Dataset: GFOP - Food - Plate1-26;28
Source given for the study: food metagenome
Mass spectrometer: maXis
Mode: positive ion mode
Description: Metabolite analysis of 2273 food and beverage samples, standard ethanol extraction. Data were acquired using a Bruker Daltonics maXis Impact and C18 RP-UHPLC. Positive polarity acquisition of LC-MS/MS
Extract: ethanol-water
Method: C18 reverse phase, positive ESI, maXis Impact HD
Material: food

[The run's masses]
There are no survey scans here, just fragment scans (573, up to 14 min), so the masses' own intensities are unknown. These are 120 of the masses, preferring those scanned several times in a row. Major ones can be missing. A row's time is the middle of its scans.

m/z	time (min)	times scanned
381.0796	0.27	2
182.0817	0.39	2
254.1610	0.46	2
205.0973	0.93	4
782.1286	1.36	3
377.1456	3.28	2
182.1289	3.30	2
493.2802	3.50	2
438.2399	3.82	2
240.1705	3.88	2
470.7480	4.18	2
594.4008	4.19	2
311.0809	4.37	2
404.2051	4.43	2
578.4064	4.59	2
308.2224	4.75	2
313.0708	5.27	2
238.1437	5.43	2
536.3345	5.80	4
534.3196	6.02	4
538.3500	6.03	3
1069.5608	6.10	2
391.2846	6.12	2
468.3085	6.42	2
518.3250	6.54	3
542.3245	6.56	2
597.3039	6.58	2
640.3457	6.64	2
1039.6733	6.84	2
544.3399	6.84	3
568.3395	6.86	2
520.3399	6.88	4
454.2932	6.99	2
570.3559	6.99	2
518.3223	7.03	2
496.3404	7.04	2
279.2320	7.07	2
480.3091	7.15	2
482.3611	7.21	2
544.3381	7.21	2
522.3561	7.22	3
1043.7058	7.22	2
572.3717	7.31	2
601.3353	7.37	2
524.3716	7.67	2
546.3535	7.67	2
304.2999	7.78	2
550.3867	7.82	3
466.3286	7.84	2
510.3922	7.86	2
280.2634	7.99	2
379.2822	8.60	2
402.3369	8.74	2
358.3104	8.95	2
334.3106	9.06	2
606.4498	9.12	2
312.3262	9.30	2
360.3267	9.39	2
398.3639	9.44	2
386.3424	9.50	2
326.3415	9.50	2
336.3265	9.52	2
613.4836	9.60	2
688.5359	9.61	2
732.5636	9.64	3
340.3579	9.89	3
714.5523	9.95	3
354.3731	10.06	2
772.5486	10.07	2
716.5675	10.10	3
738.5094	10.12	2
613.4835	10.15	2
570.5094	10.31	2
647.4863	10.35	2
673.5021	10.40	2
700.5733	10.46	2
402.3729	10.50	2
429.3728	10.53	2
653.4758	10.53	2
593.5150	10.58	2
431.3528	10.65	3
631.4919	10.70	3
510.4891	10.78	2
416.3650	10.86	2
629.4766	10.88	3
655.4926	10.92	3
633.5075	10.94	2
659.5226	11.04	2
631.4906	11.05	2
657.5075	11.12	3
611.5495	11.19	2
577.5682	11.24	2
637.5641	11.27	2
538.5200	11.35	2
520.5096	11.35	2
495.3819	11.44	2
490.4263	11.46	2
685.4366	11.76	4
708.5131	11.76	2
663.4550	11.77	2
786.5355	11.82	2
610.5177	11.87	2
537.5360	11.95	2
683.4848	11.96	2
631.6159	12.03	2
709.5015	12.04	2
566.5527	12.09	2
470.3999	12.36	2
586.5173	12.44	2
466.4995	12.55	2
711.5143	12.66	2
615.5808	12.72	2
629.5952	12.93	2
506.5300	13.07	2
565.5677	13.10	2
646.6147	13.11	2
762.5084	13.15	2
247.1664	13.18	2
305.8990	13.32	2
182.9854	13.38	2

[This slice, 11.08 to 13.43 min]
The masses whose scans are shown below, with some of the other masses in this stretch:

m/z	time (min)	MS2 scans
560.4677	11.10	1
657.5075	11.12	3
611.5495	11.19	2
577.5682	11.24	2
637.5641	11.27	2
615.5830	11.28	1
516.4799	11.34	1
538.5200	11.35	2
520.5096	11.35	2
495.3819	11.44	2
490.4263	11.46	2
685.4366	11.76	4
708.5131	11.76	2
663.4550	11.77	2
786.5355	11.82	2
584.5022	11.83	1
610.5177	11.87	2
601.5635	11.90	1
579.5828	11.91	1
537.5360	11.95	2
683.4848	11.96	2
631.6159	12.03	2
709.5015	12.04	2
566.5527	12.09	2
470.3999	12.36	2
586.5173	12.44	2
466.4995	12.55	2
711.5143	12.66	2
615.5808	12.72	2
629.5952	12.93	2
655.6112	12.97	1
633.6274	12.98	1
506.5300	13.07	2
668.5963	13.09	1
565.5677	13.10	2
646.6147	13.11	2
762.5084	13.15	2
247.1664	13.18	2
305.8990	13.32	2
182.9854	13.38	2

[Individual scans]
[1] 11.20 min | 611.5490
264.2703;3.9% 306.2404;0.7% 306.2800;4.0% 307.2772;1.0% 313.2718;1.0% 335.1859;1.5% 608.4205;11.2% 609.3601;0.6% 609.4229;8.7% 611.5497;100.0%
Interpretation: Composition C38H72N2NaO2+; not identified further. This ion alone may not settle the call.

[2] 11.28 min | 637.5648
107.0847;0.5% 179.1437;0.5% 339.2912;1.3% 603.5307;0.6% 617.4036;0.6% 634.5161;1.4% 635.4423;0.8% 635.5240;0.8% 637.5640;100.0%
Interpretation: Composition C40H74N2NaO2+; not identified further. This ion alone may not settle the call.

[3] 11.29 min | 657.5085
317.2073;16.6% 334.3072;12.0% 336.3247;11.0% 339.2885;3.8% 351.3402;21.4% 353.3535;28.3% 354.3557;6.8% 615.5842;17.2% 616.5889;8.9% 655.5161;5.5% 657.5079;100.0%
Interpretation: Best ion formula, uncertain: C39H70NaO6+. A better scan would help confirm this.

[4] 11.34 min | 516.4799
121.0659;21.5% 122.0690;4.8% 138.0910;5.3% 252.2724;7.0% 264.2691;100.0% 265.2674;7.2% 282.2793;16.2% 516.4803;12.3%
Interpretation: Fragments are those of a ceramide. Mass fits Cer 18:1;O2/16:2, C34H63NO3, as [M+H-H2O]+.
Peaks: 516.4803 C34H62NO2+ precursor; 282.2793 C18H36NO+; 264.2691 C18H34N+; 138.0910 C8H12NO+; 121.0659 C8H9O+

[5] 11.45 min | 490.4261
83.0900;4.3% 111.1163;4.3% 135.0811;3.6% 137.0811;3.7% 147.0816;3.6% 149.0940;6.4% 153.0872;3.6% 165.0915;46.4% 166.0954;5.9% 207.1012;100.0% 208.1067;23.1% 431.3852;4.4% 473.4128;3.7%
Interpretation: [M+NH4]+, C31H52O3, CC(=O)Oc1c(C)c(C)c2c(c1C)CCC(C)(CCCC(C)CCCC(C)CCCC(C)C)O2, alpha-TOCHOPHERYL ACETATE [level 2] Branching and double-bond position are not determined by this spectrum.
Peaks: 207.1012 C12H15O3+; 165.0915 C10H13O2+; 147.0816 C10H11O+; 135.0811 C9H11O+; 111.1163 C8H15+

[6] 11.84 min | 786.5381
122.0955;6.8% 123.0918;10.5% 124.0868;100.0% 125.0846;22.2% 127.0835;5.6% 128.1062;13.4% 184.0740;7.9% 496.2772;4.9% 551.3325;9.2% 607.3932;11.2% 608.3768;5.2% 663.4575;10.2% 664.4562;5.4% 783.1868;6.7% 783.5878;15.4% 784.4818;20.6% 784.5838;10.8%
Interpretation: Fragments with one fitting formula: 124.0868 C6H10N3+, 123.0918 C7H11N2+.

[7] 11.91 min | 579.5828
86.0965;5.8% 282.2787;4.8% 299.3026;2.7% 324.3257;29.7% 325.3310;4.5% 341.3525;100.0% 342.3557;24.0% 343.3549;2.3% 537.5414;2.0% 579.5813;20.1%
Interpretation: C37H75N2O2+; most likely C37H74N2O2 as [M+H]+. No structure assigned. Estimated probability 0.97.
Possible structures for C37H74N2O2 [M+H]+ (probability): CCCCCCCCCCCCCCCC(=O)NCCCCCNC(=O)CCCCCCCCCCCCCCC (in silico) 19%; other 81%
Peaks: 579.5813 C37H75N2O2+ precursor; 341.3525 C21H45N2O+; 324.3257 C21H42NO+; 282.2787 C18H36NO+; 86.0965 C5H12N+

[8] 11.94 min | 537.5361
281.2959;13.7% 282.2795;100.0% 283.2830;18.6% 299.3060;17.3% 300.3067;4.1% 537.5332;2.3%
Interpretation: [M+H]+ of C34H68N2O2; a weak lead is N-[2-(hexadecanoylamino)ethyl]hexadecanamide, CCCCCCCCCCCCCCCC(=O)NCCNC(=O)CCCCCCCCCCCCCCC or something close to it. Estimated probability 0.68.
Peaks: 537.5332 C34H69N2O2+ precursor; 299.3060 C18H39N2O+; 282.2795 C18H36NO+; 281.2959 C18H37N2+

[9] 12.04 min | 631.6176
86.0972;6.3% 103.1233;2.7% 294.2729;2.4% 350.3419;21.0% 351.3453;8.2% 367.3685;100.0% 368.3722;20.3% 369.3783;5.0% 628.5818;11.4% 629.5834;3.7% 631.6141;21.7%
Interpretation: [M+H]+ of C41H78N2O2; a weak lead is N-[5-[[(Z)-octadec-9-enoyl]amino]pentyl]octadec-9-enamide, CCCCCCCCC=CCCCCCCCC(=O)NCCCCCNC(=O)CCCCCCCC=CCCCCCCCC or something close to it. Estimated probability 0.62. Likely class: Fatty Acyls.
Peaks: 631.6141 C41H79N2O2+ precursor; 367.3685 C23H47N2O+; 350.3419 C23H44NO+; 86.0972 C5H12N+

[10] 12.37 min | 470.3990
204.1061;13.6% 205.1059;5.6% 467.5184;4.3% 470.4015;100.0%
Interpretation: Best ion formula, uncertain: C31H52NO2+.

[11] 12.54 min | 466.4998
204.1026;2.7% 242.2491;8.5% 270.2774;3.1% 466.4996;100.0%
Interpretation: Best ion formula, uncertain: C31H64NO+. A better scan would help confirm this. Estimated probability 0.57.
Possible structures for C31H63NO [M+H]+ (probability): hentriacontanamide, CCCCCCCCCCCCCCCCCCCCCCCCCCCCCCC(N)=O 6%; N-pentylhexacosanamide, CCCCCCCCCCCCCCCCCCCCCCCCCC(=O)NCCCCC 5%; other 89%
Peaks: 466.4996 C31H64NO+ precursor; 242.2491 C15H32NO+

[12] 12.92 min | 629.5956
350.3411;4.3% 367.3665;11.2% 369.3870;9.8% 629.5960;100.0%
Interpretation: Composition C39H78N2NaO2+; not identified further. This ion alone may not settle the call.

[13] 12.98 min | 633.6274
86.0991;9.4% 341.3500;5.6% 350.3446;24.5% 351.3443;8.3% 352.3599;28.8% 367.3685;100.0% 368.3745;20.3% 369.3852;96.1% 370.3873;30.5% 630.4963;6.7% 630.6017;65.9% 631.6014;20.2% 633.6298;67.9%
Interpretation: C41H81N2O2+; most likely C41H80N2O2 as [M+H]+. No structure assigned. Estimated probability 0.92.
Possible structures for C41H80N2O2 [M+H]+ (probability): CCCCCCCCC=CCCCCCCCC(=O)NCCCCCNC(=O)CCCCCCCCCCCCCCCCC (in silico) 18%; other 82%
Peaks: 633.6298 C41H81N2O2+ precursor; 369.3852 C23H49N2O+; 367.3685 C23H47N2O+

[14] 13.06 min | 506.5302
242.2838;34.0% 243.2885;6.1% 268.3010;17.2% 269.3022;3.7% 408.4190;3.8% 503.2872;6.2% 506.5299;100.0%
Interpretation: Best ion formula, uncertain: C34H68NO+. Estimated probability 0.73.
Possible structures for C34H67NO [M+H]+ (probability): N-hexadecyloctadec-9-enamide, CCCCCCCCC=CCCCCCCCC(=O)NCCCCCCCCCCCCCCCC 8%; N-[(Z)-octadec-9-enyl]hexadecanamide, CCCCCCCCC=CCCCCCCCCNC(=O)CCCCCCCCCCCCCCC 6%; other 86%
Peaks: 506.5299 C34H68NO+ precursor; 408.4190 C27H54NO+ (loss of C7H14); 268.3010 C18H38N+; 242.2838 C16H36N+

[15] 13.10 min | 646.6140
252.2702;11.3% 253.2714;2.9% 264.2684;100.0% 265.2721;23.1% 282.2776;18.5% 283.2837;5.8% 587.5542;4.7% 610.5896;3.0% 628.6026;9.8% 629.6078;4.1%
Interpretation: Fragments are those of a ceramide. Mass fits Cer 18:1;O2/24:2, C42H79NO3, as [M+H]+.
Peaks: 628.6026 C42H78NO2+ (loss of H2O); 264.2684 C18H34N+

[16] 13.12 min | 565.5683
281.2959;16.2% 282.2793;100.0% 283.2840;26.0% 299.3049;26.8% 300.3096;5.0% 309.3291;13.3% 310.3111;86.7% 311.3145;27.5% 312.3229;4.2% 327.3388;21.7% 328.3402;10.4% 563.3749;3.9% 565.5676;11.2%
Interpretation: [M+H]+ of C36H72N2O2; a weak lead is N-[2-(hexadecanoylamino)ethyl]octadecanamide, CCCCCCCCCCCCCCCCCC(=O)NCCNC(=O)CCCCCCCCCCCCCCC or something close to it. Estimated probability 0.64.
Peaks: 565.5676 C36H73N2O2+ precursor; 327.3388 C20H43N2O+; 310.3111 C20H40NO+; 282.2793 C18H36NO+; 281.2959 C18H37N2+

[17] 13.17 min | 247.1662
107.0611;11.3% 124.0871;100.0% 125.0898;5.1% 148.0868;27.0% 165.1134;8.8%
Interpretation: Best ion formula, uncertain: C12H19N6+. Estimated probability 0.74.
Peaks: 165.1134 C8H13N4+ (loss of C4H6N2); 148.0868 C8H10N3+ (loss of C4H9N3); 124.0871 C6H10N3+; 107.0611 C6H7N2+

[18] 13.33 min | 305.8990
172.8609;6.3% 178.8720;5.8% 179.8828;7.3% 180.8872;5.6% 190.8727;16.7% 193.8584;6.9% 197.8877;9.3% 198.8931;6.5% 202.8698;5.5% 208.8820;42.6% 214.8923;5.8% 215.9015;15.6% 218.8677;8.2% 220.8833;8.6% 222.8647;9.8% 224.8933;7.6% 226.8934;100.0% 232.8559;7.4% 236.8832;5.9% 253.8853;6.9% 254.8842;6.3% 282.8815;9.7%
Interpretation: Reads as inorganic or metal-containing ion. Estimated probability 0.80.

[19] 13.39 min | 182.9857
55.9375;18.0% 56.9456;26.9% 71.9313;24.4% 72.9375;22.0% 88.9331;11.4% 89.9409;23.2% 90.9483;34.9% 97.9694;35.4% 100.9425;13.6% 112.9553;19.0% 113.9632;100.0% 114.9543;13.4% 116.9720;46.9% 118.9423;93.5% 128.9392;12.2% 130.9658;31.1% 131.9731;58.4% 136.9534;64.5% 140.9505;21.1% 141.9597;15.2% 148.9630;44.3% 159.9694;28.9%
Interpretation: Reads as inorganic or metal-containing ion. Estimated probability 0.80.

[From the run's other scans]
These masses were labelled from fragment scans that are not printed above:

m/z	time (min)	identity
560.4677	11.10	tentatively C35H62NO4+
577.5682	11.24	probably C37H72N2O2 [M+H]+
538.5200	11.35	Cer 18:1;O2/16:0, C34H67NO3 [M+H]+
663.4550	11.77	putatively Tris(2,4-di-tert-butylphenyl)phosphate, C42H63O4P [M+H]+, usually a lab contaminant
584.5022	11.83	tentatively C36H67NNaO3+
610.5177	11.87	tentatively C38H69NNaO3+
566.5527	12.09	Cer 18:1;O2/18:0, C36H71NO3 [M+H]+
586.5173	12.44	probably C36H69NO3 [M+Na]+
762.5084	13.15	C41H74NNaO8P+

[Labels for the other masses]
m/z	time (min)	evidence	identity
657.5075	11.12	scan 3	tentatively C39H70NaO6+
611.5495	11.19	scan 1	probably C38H72N2NaO2+
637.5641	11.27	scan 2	probably C40H74N2NaO2+
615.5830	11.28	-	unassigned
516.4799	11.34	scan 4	Cer 18:1;O2/16:2, C34H63NO3 [M+H-H2O]+
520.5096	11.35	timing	probably [M+H-H2O]+ of the molecule that gives 538.5200 (Cer 18:1;O2/16:0)
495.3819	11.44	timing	probably [M+Na]+ of the molecule that gives 490.4263 (putatively alpha-TOCHOPHERYL ACETATE or an isomer)
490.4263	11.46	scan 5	putatively alpha-TOCHOPHERYL ACETATE or an isomer, C31H52O3 [M+NH4]+
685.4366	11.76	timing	probably [M+Na]+ of the molecule that gives 663.4550 (putatively Tris(2,4-di-tert-butylphenyl)phosphate), usually a lab contaminant
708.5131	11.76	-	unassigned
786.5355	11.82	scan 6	unassigned
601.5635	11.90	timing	probably [M+Na]+ of the molecule that gives 579.5828 (C37H74N2O2)
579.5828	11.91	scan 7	probably C37H74N2O2 [M+H]+
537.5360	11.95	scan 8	tentatively N-[2-(hexadecanoylamino)ethyl]hexadecanamide or an isomer, C34H68N2O2 [M+H]+, usually a lab contaminant
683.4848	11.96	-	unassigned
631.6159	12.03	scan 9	tentatively N-[5-[[(Z)-octadec-9-enoyl]amino]pentyl]octadec-9-enamide or an isomer, C41H78N2O2 [M+H]+, usually a lab contaminant
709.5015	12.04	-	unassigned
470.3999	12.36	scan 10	tentatively C31H52NO2+
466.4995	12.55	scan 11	tentatively C31H64NO+
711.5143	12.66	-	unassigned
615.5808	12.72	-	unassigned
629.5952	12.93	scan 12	probably C39H78N2NaO2+
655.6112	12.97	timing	probably [M+Na]+ of the molecule that gives 633.6274 (C41H80N2O2)
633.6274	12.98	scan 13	probably C41H80N2O2 [M+H]+
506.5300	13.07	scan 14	tentatively C34H68NO+
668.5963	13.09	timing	probably [M+Na]+ of the molecule that gives 646.6147 (Cer 18:1;O2/24:2)
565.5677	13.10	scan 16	tentatively N-[2-(hexadecanoylamino)ethyl]octadecanamide or an isomer, C36H72N2O2 [M+H]+, usually a lab contaminant
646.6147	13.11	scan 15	Cer 18:1;O2/24:2, C42H79NO3 [M+H]+
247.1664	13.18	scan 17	tentatively C12H19N6+
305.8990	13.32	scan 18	probably an inorganic or metal-containing ion
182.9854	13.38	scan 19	probably an inorganic or metal-containing ion

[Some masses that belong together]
- At 11.35 min, 2 masses probably come from one molecule, Cer 18:1;O2/16:0 (C34H67NO3): 538.5200 [M+H]+ and 520.5096 [M+H-H2O]+.
- At 11.46 min, 2 masses probably come from one molecule, putatively alpha-TOCHOPHERYL ACETATE or an isomer (C31H52O3): 490.4263 [M+NH4]+ and 495.3819 [M+Na]+.
- At 11.77 min, 2 masses probably come from one molecule, putatively Tris(2,4-di-tert-butylphenyl)phosphate (C42H63O4P), usually a lab contaminant: 663.4550 [M+H]+ and 685.4366 [M+Na]+.
- At 11.91 min, 2 masses probably come from one molecule, C37H74N2O2: 579.5828 [M+H]+ and 601.5635 [M+Na]+.
- At 12.98 min, 2 masses probably come from one molecule, C41H80N2O2: 633.6274 [M+H]+ and 655.6112 [M+Na]+.
- At 13.11 min, 2 masses probably come from one molecule, Cer 18:1;O2/24:2 (C42H79NO3): 646.6147 [M+H]+ and 668.5963 [M+Na]+.